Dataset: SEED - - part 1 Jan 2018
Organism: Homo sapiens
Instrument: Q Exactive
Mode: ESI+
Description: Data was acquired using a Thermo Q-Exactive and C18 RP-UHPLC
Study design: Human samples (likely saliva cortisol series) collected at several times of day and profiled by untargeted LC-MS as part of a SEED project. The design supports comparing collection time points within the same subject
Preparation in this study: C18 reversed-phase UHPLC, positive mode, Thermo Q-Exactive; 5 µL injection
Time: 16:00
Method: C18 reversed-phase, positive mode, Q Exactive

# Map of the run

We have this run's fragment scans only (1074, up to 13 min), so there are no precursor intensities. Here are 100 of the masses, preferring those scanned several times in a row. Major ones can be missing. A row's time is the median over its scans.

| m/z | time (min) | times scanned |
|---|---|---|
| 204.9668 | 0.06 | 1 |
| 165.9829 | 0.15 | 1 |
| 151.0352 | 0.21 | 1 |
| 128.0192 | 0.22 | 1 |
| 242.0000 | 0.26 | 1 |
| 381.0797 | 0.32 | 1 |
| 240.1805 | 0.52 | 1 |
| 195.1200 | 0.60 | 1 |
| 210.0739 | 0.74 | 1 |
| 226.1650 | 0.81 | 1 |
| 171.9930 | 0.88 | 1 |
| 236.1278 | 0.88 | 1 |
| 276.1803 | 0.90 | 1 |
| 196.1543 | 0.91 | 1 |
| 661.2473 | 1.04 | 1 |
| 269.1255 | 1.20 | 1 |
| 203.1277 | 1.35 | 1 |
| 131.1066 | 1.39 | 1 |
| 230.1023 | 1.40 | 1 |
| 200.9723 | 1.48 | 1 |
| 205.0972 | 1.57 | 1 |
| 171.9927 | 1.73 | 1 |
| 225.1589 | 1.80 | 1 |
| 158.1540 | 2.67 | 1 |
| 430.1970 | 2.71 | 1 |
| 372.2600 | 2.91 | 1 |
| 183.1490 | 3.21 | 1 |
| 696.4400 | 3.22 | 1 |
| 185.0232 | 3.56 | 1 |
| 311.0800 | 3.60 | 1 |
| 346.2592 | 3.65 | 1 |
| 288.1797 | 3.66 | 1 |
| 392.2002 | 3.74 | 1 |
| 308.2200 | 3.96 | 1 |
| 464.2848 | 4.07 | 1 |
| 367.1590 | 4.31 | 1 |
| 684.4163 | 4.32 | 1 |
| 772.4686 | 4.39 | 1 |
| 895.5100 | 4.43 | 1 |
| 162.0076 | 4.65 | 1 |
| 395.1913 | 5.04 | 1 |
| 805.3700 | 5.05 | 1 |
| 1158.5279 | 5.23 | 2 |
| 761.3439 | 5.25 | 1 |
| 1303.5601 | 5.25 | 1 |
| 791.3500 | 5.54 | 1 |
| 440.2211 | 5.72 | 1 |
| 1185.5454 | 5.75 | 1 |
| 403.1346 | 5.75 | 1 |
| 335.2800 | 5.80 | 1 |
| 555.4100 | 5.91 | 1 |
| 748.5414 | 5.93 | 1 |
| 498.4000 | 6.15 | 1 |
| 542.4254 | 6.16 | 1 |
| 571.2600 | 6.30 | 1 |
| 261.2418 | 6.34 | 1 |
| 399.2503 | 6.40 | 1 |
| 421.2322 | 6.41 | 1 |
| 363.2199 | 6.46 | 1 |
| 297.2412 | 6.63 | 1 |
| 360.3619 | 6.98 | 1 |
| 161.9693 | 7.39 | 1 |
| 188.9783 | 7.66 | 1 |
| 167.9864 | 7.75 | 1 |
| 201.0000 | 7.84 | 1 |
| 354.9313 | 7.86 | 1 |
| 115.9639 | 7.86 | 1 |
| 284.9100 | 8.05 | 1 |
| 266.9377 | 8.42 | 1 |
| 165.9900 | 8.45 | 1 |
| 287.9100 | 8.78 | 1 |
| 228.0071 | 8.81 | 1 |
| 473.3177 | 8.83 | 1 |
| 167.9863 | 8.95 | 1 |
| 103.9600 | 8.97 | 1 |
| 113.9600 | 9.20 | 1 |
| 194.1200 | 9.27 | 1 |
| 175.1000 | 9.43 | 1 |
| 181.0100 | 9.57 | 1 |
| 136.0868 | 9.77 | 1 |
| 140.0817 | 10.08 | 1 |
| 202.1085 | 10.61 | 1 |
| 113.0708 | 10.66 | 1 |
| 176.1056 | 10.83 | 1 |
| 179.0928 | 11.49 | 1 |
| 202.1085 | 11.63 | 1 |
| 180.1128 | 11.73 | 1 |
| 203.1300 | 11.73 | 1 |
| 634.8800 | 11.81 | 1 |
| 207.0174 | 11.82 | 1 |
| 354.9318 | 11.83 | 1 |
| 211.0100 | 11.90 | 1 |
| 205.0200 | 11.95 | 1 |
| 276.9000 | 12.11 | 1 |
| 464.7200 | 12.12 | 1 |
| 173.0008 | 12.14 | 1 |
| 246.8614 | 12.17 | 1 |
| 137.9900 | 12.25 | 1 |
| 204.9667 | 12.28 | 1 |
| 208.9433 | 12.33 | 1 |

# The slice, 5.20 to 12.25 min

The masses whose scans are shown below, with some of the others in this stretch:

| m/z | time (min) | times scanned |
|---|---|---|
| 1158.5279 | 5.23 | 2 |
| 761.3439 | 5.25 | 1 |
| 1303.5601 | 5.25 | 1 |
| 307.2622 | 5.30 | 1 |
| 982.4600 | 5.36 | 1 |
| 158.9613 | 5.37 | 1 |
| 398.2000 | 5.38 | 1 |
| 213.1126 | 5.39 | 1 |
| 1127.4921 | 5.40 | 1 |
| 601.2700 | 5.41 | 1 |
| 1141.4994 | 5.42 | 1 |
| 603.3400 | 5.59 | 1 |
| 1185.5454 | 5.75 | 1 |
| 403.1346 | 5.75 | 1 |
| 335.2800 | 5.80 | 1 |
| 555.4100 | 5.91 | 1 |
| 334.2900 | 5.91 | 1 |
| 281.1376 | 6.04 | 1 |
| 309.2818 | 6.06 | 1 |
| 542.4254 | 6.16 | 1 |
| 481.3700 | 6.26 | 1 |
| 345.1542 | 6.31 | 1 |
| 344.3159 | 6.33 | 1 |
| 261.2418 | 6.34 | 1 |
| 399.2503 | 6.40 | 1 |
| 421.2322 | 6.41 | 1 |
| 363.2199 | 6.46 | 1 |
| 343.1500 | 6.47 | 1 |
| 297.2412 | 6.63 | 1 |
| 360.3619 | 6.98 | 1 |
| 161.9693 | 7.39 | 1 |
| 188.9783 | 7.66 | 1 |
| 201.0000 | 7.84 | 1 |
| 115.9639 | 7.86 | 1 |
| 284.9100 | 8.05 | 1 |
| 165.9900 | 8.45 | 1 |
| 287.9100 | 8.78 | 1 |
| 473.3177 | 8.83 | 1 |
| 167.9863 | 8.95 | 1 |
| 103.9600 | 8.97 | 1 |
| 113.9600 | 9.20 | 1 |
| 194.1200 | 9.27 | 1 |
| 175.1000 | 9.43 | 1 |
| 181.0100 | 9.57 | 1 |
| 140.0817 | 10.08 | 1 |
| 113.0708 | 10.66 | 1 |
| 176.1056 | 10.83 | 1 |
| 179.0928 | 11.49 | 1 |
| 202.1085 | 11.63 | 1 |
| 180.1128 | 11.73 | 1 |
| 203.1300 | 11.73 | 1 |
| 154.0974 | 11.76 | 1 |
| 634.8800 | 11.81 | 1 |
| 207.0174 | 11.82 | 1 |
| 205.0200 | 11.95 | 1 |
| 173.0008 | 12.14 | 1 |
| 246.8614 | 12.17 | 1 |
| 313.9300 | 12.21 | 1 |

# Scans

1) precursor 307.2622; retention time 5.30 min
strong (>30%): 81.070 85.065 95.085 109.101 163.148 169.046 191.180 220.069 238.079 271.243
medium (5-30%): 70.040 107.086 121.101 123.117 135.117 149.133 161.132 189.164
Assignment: Ion formula C20H35O2+; adduct and structure open. Estimated probability 1.00.

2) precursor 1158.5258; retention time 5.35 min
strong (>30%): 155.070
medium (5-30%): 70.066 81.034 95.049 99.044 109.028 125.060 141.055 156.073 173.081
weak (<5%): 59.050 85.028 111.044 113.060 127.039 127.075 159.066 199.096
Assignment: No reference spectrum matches. No formula scored well. By mass alone: 155.070 C8H11O3+, 141.055 C7H9O3+, 99.044 C5H7O2+, 95.049 C6H7O+, 70.066 C4H8N+.

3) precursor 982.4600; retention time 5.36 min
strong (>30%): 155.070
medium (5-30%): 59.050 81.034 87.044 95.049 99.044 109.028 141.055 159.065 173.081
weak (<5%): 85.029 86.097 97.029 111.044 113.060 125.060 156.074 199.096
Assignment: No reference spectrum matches. No formula scored well. By mass alone: 155.070 C8H11O3+, 141.055 C7H9O3+, 99.044 C5H7O2+, 95.049 C6H7O+, 81.034 C5H5O+.

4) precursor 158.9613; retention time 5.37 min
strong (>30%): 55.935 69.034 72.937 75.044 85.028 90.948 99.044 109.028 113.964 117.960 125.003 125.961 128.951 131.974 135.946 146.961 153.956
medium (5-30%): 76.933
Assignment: Reads as salt cluster ion. Estimated probability 0.80.

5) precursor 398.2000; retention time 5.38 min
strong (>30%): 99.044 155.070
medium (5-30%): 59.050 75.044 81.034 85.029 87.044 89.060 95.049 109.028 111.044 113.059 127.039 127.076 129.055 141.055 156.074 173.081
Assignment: Likely formula C16H28O10 ([M+NH4]+, ion C16H32NO10+). Estimated probability 0.82.

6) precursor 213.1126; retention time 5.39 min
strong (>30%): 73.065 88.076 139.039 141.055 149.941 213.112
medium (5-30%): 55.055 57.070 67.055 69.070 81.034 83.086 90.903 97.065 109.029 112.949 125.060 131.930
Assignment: Likely formula C11H16O4 ([M+H]+, ion C11H17O4+). A better scan would help confirm this. Estimated probability 0.73.

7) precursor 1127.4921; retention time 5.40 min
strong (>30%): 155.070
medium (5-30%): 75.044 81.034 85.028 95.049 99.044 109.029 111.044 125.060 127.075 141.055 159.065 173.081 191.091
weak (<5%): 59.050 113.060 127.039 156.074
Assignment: Tentative composition C54H79O25+. A better scan would help confirm this. Estimated probability 0.79.

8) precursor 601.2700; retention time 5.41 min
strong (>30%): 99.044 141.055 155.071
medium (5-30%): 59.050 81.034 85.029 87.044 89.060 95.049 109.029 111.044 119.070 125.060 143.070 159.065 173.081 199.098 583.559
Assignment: Fragment formulas: 155.071 C8H11O3+, 141.055 C7H9O3+, 99.044 C5H7O2+. Tentative composition C25H45O16+. Estimated probability 0.64.

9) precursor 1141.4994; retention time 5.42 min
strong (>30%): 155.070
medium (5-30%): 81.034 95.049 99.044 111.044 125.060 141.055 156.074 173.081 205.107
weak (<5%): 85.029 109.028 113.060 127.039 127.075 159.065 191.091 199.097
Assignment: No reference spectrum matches. No formula scored well. By mass alone: 155.070 C8H11O3+, 141.055 C7H9O3+, 125.060 C7H9O2+, 99.044 C5H7O2+, 95.049 C6H7O+.

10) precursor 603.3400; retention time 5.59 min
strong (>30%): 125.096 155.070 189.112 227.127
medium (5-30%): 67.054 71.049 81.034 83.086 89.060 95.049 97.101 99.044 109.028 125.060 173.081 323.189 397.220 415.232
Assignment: Tentative composition C30H51O12+. This ion alone may not settle the call. Estimated probability 0.70.

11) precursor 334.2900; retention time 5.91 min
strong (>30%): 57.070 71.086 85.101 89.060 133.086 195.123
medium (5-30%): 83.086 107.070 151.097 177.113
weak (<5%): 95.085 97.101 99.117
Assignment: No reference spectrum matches. No formula scored well. By mass alone: 133.086 C6H13O3+, 89.060 C4H9O2+, 85.101 C6H13+, 71.086 C5H11+, 57.070 C4H9+.

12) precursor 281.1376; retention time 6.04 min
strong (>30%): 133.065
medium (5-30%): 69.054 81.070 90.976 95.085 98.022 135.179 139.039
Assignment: Likely formula C15H20O5 ([M+H]+, ion C15H21O5+). Estimated probability 0.83.

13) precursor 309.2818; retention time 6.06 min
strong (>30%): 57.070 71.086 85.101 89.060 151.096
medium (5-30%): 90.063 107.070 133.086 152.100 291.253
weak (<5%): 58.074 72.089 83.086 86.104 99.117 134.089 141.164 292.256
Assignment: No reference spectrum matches. No formula scored well. By mass alone: 107.070 C4H11O3+, 89.060 C4H9O2+, 85.101 C6H13+, 71.086 C5H11+, 57.070 C4H9+.

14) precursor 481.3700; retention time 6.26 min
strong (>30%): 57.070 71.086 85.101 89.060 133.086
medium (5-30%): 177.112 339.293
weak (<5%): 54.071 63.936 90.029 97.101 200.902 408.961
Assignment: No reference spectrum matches. No formula scored well. By mass alone: 133.086 C6H13O3+, 89.060 C4H9O2+, 85.101 C6H13+, 71.086 C5H11+, 57.070 C4H9+.

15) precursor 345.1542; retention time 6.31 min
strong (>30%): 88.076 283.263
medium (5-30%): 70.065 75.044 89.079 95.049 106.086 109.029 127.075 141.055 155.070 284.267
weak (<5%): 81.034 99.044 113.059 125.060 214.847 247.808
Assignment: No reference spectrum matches. No formula scored well. By mass alone: 155.070 C8H11O3+, 141.055 C7H9O3+, 106.086 C4H12NO2+, 88.076 C4H10NO+, 70.065 C4H8N+.

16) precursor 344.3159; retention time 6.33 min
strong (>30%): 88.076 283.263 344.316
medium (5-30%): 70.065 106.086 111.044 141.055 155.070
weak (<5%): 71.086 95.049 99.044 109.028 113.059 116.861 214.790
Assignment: Peaks explained: 283.263 C18H35O2+, 113.059 C6H9O2+, 111.044 C6H7O2+, 106.086 C4H12NO2+, 88.076 C4H10NO+, 70.065 C4H8N+. [M+H]+ of C20H41NO3; a weak lead is N,N-bis(2-hydroxyethyl)hexadecanamide, CCCCCCCCCCCCCCCC(=O)N(CCO)CCO or something close to it. Estimated probability 0.63. Likely class: Fatty Acyls.

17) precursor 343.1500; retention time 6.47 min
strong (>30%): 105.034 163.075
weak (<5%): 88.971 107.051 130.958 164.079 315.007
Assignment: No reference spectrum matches. Ranked ion formulas (unconfirmed): C15H23N2O7+, score 0.50.

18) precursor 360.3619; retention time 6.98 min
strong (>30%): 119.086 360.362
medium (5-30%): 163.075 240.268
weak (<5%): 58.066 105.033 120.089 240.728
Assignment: [M]+ of C25H46N; a weak lead is (4-ethylphenyl)methyl-dimethyl-tetradecylazanium, CCCCCCCCCCCCCC[N+](C)(C)Cc1ccc(CC)cc1 or something close to it. Estimated probability 0.60. Likely class: Benzene and substituted derivatives.

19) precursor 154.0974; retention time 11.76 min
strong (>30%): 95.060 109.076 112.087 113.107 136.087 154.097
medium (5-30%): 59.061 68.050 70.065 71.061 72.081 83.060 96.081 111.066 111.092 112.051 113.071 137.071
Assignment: Tentatively N-Acetylhistamine, CC(=O)NCCc1c[nH]cn1 (C7H11N3O, [M+H]+). Estimated probability 0.58.
Candidates for C7H11N3O [M+H]+, with the chance of each: N-Acetylhistamine, CC(=O)NCCc1c[nH]cn1, p=0.58; none of these, p=0.42

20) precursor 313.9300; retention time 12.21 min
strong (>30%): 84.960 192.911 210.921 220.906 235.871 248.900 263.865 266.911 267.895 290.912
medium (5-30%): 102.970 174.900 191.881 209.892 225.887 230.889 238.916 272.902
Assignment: Reads as inorganic or metal-containing ion. Estimated probability 0.80.

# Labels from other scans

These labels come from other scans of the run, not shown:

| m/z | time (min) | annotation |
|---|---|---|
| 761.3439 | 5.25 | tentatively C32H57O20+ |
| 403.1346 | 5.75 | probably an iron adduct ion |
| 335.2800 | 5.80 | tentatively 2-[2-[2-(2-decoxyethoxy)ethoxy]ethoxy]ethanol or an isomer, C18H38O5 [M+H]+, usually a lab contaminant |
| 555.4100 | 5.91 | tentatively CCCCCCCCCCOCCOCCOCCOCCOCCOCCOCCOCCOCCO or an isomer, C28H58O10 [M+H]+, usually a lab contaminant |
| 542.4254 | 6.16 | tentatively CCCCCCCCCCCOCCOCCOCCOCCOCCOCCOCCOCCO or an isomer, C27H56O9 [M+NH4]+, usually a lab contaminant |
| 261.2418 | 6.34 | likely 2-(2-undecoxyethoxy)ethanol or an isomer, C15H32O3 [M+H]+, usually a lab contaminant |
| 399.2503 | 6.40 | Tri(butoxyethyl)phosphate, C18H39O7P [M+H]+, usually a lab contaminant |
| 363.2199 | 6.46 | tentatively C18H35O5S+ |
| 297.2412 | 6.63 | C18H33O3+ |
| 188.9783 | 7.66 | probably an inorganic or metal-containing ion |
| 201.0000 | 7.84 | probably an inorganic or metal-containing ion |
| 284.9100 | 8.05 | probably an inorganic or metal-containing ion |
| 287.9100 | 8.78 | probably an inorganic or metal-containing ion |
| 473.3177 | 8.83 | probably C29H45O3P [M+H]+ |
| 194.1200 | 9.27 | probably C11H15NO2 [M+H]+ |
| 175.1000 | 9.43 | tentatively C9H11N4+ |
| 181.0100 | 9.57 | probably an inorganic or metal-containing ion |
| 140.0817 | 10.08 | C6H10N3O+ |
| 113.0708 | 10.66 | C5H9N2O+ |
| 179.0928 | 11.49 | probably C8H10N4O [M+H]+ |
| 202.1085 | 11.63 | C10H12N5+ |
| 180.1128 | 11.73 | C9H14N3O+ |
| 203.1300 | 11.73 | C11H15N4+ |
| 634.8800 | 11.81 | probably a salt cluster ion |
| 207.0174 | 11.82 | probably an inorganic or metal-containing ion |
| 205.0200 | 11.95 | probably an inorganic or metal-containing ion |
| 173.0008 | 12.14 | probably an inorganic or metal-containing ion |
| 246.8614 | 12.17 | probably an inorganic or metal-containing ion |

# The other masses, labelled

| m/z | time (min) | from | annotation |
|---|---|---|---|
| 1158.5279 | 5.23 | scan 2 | not assigned |
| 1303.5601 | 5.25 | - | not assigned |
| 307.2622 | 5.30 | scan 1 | C20H35O2+ |
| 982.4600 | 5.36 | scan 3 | not assigned |
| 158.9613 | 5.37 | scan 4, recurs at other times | probably a salt cluster ion (perhaps background, or a peak's tail) |
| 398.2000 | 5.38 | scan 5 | probably C16H28O10 [M+NH4]+ |
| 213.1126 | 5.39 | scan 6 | probably C11H16O4 [M+H]+ |
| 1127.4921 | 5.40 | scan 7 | tentatively C54H79O25+ |
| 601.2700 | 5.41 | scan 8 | tentatively C25H45O16+ |
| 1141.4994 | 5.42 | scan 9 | not assigned |
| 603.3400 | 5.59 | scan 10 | tentatively C30H51O12+ |
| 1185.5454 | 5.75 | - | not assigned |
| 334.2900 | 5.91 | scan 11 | not assigned |
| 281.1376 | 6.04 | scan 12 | probably C15H20O5 [M+H]+ |
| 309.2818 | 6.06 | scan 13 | not assigned |
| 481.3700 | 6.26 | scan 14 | not assigned |
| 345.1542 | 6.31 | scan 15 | not assigned |
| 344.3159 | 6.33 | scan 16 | tentatively N,N-bis(2-hydroxyethyl)hexadecanamide or an isomer, C20H41NO3 [M+H]+, usually a lab contaminant |
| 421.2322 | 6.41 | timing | probably [M+Na]+ of the molecule that gives 399.2503 (Tri(butoxyethyl)phosphate), usually a lab contaminant |
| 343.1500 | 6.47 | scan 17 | not assigned |
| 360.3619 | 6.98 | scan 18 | tentatively (4-ethylphenyl)methyl-dimethyl-tetradecylazanium or an isomer, C25H46N [M]+, usually a lab contaminant |
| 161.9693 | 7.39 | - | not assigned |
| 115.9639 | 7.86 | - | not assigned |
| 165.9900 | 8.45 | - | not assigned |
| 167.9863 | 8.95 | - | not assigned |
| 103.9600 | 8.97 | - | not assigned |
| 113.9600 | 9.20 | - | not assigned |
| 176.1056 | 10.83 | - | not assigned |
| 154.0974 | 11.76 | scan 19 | tentatively N-Acetylhistamine, C7H11N3O [M+H]+ |
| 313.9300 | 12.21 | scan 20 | probably an inorganic or metal-containing ion |

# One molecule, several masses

- At 6.40 min, 2 masses probably come from one molecule, Tri(butoxyethyl)phosphate (C18H39O7P), usually a lab contaminant: 399.2503 [M+H]+ and 421.2322 [M+Na]+.